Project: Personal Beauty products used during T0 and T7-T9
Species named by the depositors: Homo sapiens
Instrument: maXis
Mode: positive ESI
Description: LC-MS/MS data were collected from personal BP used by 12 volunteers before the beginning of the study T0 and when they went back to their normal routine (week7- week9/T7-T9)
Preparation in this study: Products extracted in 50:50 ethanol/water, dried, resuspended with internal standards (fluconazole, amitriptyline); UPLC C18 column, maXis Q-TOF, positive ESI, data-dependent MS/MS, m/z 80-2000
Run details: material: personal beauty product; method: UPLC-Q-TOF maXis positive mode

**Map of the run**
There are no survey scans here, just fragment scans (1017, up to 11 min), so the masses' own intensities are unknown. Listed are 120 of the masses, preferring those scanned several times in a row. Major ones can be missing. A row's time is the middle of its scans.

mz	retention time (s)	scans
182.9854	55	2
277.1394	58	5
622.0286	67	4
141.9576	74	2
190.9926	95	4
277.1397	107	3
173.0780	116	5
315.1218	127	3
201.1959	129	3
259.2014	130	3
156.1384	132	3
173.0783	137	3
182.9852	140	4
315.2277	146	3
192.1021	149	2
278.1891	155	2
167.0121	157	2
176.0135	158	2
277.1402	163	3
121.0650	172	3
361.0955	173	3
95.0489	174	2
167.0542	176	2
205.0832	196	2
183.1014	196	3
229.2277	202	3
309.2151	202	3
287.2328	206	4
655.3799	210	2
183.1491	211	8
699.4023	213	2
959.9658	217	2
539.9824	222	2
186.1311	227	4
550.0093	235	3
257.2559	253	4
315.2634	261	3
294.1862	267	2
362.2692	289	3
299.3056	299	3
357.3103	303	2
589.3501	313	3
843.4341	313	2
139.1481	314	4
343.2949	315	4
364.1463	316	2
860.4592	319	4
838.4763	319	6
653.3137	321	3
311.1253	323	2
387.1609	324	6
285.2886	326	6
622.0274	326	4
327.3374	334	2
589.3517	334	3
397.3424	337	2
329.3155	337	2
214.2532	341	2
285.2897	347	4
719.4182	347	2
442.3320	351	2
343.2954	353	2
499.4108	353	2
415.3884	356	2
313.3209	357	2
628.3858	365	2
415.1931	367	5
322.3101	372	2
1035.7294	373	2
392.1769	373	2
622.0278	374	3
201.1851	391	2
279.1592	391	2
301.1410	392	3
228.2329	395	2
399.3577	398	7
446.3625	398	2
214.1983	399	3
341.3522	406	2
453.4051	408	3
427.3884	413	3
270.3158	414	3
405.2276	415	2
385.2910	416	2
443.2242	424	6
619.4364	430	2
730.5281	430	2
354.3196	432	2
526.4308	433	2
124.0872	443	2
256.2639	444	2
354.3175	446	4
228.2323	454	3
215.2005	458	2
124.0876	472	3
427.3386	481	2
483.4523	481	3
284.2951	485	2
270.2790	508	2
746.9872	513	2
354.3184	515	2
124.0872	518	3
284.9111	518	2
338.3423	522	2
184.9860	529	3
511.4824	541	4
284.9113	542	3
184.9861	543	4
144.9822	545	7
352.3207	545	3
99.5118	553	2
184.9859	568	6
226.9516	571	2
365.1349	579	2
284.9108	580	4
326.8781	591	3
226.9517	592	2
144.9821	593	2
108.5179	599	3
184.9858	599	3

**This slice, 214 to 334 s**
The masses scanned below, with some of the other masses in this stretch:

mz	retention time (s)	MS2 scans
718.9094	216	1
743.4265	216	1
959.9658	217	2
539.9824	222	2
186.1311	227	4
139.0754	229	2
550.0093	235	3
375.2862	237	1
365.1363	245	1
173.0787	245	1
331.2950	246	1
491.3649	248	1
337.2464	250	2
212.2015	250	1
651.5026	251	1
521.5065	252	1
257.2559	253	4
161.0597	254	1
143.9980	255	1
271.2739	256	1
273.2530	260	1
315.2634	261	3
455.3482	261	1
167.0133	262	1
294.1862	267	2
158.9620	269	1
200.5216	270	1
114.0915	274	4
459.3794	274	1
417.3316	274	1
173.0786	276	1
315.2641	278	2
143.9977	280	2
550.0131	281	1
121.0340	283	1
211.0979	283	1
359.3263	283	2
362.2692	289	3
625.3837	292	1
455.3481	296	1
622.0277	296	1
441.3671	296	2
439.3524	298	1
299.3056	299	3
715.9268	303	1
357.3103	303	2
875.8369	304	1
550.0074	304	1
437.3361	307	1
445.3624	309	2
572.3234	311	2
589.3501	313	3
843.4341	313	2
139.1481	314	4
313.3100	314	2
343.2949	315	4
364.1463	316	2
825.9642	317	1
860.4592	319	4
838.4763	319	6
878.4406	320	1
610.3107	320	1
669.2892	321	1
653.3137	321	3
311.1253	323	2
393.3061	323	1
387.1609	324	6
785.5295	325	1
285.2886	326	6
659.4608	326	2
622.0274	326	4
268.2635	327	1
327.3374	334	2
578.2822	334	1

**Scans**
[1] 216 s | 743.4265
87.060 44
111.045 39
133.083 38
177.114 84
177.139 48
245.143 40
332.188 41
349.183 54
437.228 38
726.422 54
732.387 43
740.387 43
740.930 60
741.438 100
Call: No formula scored well. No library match.

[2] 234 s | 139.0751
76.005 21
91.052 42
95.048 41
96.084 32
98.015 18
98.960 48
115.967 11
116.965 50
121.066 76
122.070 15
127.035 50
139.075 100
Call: Likely formula C8H10O2 ([M+H]+, ion C8H11O2+). Some main peaks are unassigned, so the spectrum may be mixed.

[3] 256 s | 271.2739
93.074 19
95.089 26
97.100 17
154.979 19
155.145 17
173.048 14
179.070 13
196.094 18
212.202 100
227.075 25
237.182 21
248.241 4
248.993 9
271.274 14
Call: Precursor loses C3H9N to 212.202. No formula scored well. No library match.

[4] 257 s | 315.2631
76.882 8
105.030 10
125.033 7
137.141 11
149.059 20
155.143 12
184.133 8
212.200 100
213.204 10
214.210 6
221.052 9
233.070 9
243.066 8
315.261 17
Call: Ion formula C17H35N2O3+; adduct and structure open. This scan alone may not settle the call. Confidence 0.94.
Chance of each structure for C17H34N2O3 [M+H]+: 2-[3-(decanoylamino)propyl-dimethylazaniumyl]acetate, CCCCCCCCCC(=O)NCCC[N+](C)(C)CC(=O)[O-], p=0.43; other, p=0.57
Assigned peaks: 105.030 C2H5N2O3+; 149.059 C9H9O2+; 155.143 C10H19O+ loss of C7H16N2O2; 184.133 C10H18NO2+ loss of C7H17NO; 212.200 C13H26NO+ loss of C4H9NO2; 315.261 precursor

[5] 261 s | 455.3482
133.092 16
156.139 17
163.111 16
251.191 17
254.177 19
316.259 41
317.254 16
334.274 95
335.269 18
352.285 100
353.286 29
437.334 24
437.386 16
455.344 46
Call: Ranked ion formulas (unconfirmed): C25H47N2O5+, score 0.62. If right, neutral C25H46N2O5, [M+H]+. If C25H47N2O5+: fragments: 437.334 C25H45N2O4+, 352.285 C21H38NO3+, 335.269 C20H35N2O2+, 334.274 C21H36NO2+, 254.177 C14H24NO3+, 163.111 C11H15O+, 156.139 C9H18NO+. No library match.

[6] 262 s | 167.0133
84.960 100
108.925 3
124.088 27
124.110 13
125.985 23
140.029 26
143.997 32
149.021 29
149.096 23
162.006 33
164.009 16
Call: Probably not a sample metabolite as such: manganese adduct ion, MnC6H10NO+. Confidence 0.63.

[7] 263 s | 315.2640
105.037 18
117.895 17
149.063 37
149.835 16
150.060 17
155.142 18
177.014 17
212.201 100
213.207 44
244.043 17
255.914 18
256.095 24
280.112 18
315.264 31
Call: Ion formula C17H35N2O3+; adduct and structure open. This scan alone may not settle the call. Some main peaks are unassigned, so the spectrum may be mixed.

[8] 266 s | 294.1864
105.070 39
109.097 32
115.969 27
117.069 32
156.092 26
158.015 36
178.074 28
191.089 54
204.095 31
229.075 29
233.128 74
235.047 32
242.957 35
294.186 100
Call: Ion formula probably C20H24NO+. Some main peaks are unassigned, so the spectrum may be mixed.

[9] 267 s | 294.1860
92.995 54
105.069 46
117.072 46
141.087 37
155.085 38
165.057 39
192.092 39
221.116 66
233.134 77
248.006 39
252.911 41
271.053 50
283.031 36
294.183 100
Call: Tentatively Amitriptylinoxide, C[N+](C)([O-])CCC=C1c2ccccc2CCc2ccccc21 (C20H23NO, [M+H]+). Some main peaks are unassigned, so the spectrum may be mixed.

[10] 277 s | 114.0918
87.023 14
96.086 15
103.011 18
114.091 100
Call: Ion formula probably C6H12NO+.

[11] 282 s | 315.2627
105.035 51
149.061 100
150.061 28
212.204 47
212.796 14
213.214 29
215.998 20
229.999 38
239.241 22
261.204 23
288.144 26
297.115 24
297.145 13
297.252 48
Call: Precursor loses H2O to 297.252. Ranked ion formulas (unconfirmed): C17H35N2O3+, score 0.57. If right, neutral C17H34N2O3, [M+H]+. If C17H35N2O3+: peaks explained: 297.252 C17H33N2O2+, 149.061 C9H9O2+, 105.035 C7H5O+. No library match.

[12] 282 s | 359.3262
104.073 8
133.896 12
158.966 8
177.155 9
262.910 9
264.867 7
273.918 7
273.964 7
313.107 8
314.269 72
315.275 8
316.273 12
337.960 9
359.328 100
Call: Precursor loses C2H7N to 314.269. Ranked ion formulas (unconfirmed): C20H43N2O3+, score 0.19. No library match.

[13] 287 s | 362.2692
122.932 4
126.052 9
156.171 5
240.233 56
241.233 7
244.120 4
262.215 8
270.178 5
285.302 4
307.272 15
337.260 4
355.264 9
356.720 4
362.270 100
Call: Ion formula probably C22H36NO3+. This scan alone may not settle the call. Confidence 0.78.
Assigned peaks: 240.233 C15H30NO+ loss of C7H6O2; 262.215 C17H28NO+ loss of C5H8O2; 362.270 precursor

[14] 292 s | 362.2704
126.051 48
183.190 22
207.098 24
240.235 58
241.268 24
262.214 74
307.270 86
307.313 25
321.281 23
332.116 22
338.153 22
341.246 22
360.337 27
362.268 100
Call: Ion formula probably C22H36NO3+. This scan alone may not settle the call. Some main peaks are unassigned, so the spectrum may be mixed.

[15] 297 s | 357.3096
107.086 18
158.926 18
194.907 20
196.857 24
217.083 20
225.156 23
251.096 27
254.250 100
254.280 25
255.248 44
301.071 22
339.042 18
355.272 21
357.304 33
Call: Ion formula probably C20H41N2O3+. This scan alone may not settle the call. Some main peaks are unassigned, so the spectrum may be mixed.

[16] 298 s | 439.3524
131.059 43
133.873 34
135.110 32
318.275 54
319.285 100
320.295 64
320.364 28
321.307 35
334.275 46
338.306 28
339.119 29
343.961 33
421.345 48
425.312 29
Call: Ranked ion formulas (unconfirmed): C25H47N2O4+, score 0.71. If right, neutral C25H46N2O4, [M+H]+. If C25H47N2O4+: fragment formulas: 421.345 C25H45N2O3+, 338.306 C21H40NO2+, 334.275 C21H36NO2+, 320.295 C21H38NO+, 319.285 C18H39O4+. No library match.

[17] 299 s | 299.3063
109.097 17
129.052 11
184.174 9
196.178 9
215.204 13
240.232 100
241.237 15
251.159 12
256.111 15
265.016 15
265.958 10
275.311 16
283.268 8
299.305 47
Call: Ion formula C18H39N2O+; adduct and structure open. This scan alone may not settle the call.

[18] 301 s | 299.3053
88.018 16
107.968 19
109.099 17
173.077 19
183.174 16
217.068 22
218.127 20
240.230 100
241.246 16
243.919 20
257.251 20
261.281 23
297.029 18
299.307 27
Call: Ion formula probably C18H39N2O+. This scan alone may not settle the call. Some main peaks are unassigned, so the spectrum may be mixed.

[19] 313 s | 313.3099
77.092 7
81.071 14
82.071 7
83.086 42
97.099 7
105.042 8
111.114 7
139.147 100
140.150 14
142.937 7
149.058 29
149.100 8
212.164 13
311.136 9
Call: Ion formula probably C20H41O2+. Confidence 0.81.
Assigned peaks: 81.071 C6H9+; 83.086 C6H11+; 139.147 C10H19+ loss of C10H22O2

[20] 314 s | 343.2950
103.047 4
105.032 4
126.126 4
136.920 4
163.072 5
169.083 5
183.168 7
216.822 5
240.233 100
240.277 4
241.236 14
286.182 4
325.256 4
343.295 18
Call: Ion formula probably C19H39N2O3+. This scan alone may not settle the call. Confidence 0.87.
Assigned peaks: 105.032 C7H5O+; 240.233 C15H30NO+ loss of C4H9NO2; 343.295 precursor

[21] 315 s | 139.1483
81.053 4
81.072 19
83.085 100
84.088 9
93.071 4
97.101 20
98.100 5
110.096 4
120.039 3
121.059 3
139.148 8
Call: Ion formula C10H19+; adduct and structure open. This scan alone may not settle the call. Confidence 0.93.
Assigned peaks: 83.085 C6H11+ loss of C4H8; 97.101 C7H13+ loss of C3H6; 139.148 precursor

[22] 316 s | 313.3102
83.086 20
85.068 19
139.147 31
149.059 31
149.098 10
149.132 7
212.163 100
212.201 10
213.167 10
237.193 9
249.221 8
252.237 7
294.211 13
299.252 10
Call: Ion formula probably C20H41O2+. This scan alone may not settle the call. Some main peaks are unassigned, so the spectrum may be mixed.

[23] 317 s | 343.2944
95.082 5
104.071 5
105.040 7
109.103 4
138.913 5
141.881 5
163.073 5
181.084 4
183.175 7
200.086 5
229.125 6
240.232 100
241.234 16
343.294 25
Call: Ion formula C19H39N2O3+; adduct and structure open. This scan alone may not settle the call. Confidence 0.95.
Assigned peaks: 104.071 C4H10NO2+; 183.175 C12H23O+ loss of C7H16N2O2; 240.232 C15H30NO+ loss of C4H9NO2; 343.294 precursor

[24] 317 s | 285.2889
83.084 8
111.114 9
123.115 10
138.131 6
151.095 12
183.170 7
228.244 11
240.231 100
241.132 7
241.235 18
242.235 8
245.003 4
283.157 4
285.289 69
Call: Ion formula probably C17H37N2O+. Confidence 0.68.
Assigned peaks: 83.084 C6H11+; 240.231 C15H30NO+ loss of C2H7N; 285.289 precursor

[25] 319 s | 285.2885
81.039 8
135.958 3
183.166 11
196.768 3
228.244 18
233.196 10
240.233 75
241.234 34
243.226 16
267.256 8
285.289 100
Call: Likely formula C17H36N2O ([M+H]+, ion C17H37N2O+). This scan alone may not settle the call. Confidence 0.77.
Chance of each structure for C17H36N2O [M+H]+: N-[3-(Dimethylamino)propyl]dodecanamide, CCCCCCCCCCCC(=O)NCCCN(C)C, p=0.16; other, p=0.84
Assigned peaks: 240.233 C15H30NO+ loss of C2H7N; 285.289 precursor

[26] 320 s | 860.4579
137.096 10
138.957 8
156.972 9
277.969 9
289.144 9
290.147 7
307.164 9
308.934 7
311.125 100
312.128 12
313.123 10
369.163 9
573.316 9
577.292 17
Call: Ion formula probably C42H70NO17+. This scan alone may not settle the call. Confidence 0.68.
Assigned peaks: 137.096 C9H13O+; 289.144 C17H21O4+; 311.125 C19H19O4+; 313.123 C22H17O2+; 369.163 C29H21+

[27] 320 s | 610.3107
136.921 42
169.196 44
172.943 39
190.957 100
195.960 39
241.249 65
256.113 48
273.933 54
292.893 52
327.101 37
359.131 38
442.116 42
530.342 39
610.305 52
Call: Precursor loses HPO3 to 530.342. No formula scored well. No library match.

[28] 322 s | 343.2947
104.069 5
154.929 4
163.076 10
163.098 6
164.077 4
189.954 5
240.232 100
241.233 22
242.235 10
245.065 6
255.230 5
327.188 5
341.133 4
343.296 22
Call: Ion formula C19H39N2O3+; adduct and structure open. This scan alone may not settle the call. Confidence 0.95.
Assigned peaks: 163.076 C10H11O2+; 240.232 C15H30NO+ loss of C4H9NO2; 255.230 C16H31O2+ loss of C3H8N2O; 343.296 precursor

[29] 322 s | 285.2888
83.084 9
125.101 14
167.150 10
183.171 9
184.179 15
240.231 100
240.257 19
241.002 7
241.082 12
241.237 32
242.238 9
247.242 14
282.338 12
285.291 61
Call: Likely formula C17H36N2O ([M+H]+, ion C17H37N2O+). This scan alone may not settle the call. Confidence 0.80.
Chance of each structure for C17H36N2O [M+H]+: N-[3-(Dimethylamino)propyl]dodecanamide, CCCCCCCCCCCC(=O)NCCCN(C)C, p=0.16; other, p=0.84
Assigned peaks: 83.084 C6H11+; 240.231 C15H30NO+ loss of C2H7N; 285.291 precursor

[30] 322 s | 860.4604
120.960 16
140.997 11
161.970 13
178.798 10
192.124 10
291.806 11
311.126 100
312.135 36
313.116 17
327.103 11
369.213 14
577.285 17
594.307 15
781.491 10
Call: Ion formula probably C42H70NO17+. This scan alone may not settle the call. Confidence 0.69.
Assigned peaks: 192.124 C8H18NO4+; 311.126 C19H19O4+; 327.103 C22H15O3+; 369.213 C16H33O9+; 577.285 C27H45O13+; 594.307 C27H48NO13+

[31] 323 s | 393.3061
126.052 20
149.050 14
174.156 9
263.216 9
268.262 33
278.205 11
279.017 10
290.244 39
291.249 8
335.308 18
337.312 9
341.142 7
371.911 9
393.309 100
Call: [M+Na]+ of C21H42N2O3; a weak lead is Myristamidopropyl betaine, CCCCCCCCCCCCCC(=O)NCCC[N+](C)(C)CC(=O)[O-] or something close to it. This ion alone may not settle the call. Confidence 0.61.
Assigned peaks: 126.052 C4H9NNaO2+; 268.262 C17H34NO+ loss of C4H8NNaO2; 290.244 C17H33NNaO+ loss of C4H9NO2; 335.308 C21H39N2O+; 393.309 precursor

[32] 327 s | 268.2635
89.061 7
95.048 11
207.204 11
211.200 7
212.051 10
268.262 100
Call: Ion formula probably C17H34NO+. This ion alone may not settle the call.

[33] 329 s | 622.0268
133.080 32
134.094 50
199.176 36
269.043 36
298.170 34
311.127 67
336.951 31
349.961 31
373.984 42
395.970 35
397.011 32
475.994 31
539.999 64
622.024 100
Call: No formula scored well. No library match.

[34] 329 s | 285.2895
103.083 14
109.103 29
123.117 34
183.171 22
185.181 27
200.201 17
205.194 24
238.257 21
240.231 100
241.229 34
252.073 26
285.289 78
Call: Likely formula C17H36N2O ([M+H]+, ion C17H37N2O+). Confidence 0.86.
Chance of each structure for C17H36N2O [M+H]+: N-[3-(Dimethylamino)propyl]dodecanamide, CCCCCCCCCCCC(=O)NCCCN(C)C, p=0.23; other, p=0.77
Assigned peaks: 123.117 C9H15+; 200.201 C12H26NO+ loss of C5H11N; 240.231 C15H30NO+ loss of C2H7N; 241.229 C14H29N2O+ loss of C3H8; 285.289 precursor

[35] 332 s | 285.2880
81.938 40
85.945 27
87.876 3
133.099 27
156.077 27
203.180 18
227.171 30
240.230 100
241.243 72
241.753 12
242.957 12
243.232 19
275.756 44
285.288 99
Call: Ion formula probably C17H37N2O+. This scan alone may not settle the call. Some main peaks are unassigned, so the spectrum may be mixed.

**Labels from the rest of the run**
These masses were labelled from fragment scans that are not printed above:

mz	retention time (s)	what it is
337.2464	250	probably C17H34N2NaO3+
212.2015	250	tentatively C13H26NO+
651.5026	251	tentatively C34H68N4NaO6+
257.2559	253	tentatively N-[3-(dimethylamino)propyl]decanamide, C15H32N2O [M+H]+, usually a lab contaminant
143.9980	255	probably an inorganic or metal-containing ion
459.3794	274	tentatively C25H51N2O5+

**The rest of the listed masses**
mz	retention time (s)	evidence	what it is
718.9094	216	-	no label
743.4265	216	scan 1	no label
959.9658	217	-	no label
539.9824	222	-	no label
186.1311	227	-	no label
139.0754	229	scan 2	probably C8H10O2 [M+H]+ (the spectrum may be mixed)
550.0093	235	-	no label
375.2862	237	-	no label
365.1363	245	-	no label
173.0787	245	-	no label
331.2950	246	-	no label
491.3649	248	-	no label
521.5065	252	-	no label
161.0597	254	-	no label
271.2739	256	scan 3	no label
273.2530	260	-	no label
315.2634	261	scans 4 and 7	probably C17H35N2O3+
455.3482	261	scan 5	no label
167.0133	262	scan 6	probably a manganese adduct ion
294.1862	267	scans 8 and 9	tentatively Amitriptylinoxide, C20H23NO [M+H]+ (the spectrum may be mixed)
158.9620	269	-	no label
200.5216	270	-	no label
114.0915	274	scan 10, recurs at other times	tentatively C6H12NO+ (perhaps background, or a peak's tail)
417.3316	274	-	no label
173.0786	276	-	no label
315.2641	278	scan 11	no label
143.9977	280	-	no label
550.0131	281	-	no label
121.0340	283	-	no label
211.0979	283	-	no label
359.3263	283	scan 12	no label
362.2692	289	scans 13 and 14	tentatively C22H36NO3+
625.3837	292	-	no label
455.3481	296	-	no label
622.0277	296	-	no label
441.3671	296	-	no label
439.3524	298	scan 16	no label
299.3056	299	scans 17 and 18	probably C18H39N2O+
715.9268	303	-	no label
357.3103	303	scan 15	tentatively C20H41N2O3+ (the spectrum may be mixed)
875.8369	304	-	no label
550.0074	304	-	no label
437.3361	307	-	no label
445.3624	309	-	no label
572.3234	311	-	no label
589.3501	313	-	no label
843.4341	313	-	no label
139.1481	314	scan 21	probably C10H19+
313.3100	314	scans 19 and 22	tentatively C20H41O2+
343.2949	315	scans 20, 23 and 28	tentatively C19H39N2O3+
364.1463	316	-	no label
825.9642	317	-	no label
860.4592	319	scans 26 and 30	tentatively C42H70NO17+
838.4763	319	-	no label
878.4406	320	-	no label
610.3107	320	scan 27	no label
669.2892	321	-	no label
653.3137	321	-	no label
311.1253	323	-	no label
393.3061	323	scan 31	tentatively Myristamidopropyl betaine or an isomer, C21H42N2O3 [M+Na]+, usually a lab contaminant
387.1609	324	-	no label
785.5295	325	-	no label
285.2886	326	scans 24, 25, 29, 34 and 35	probably C17H36N2O [M+H]+
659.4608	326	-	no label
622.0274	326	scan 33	no label
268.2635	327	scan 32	tentatively C17H34NO+
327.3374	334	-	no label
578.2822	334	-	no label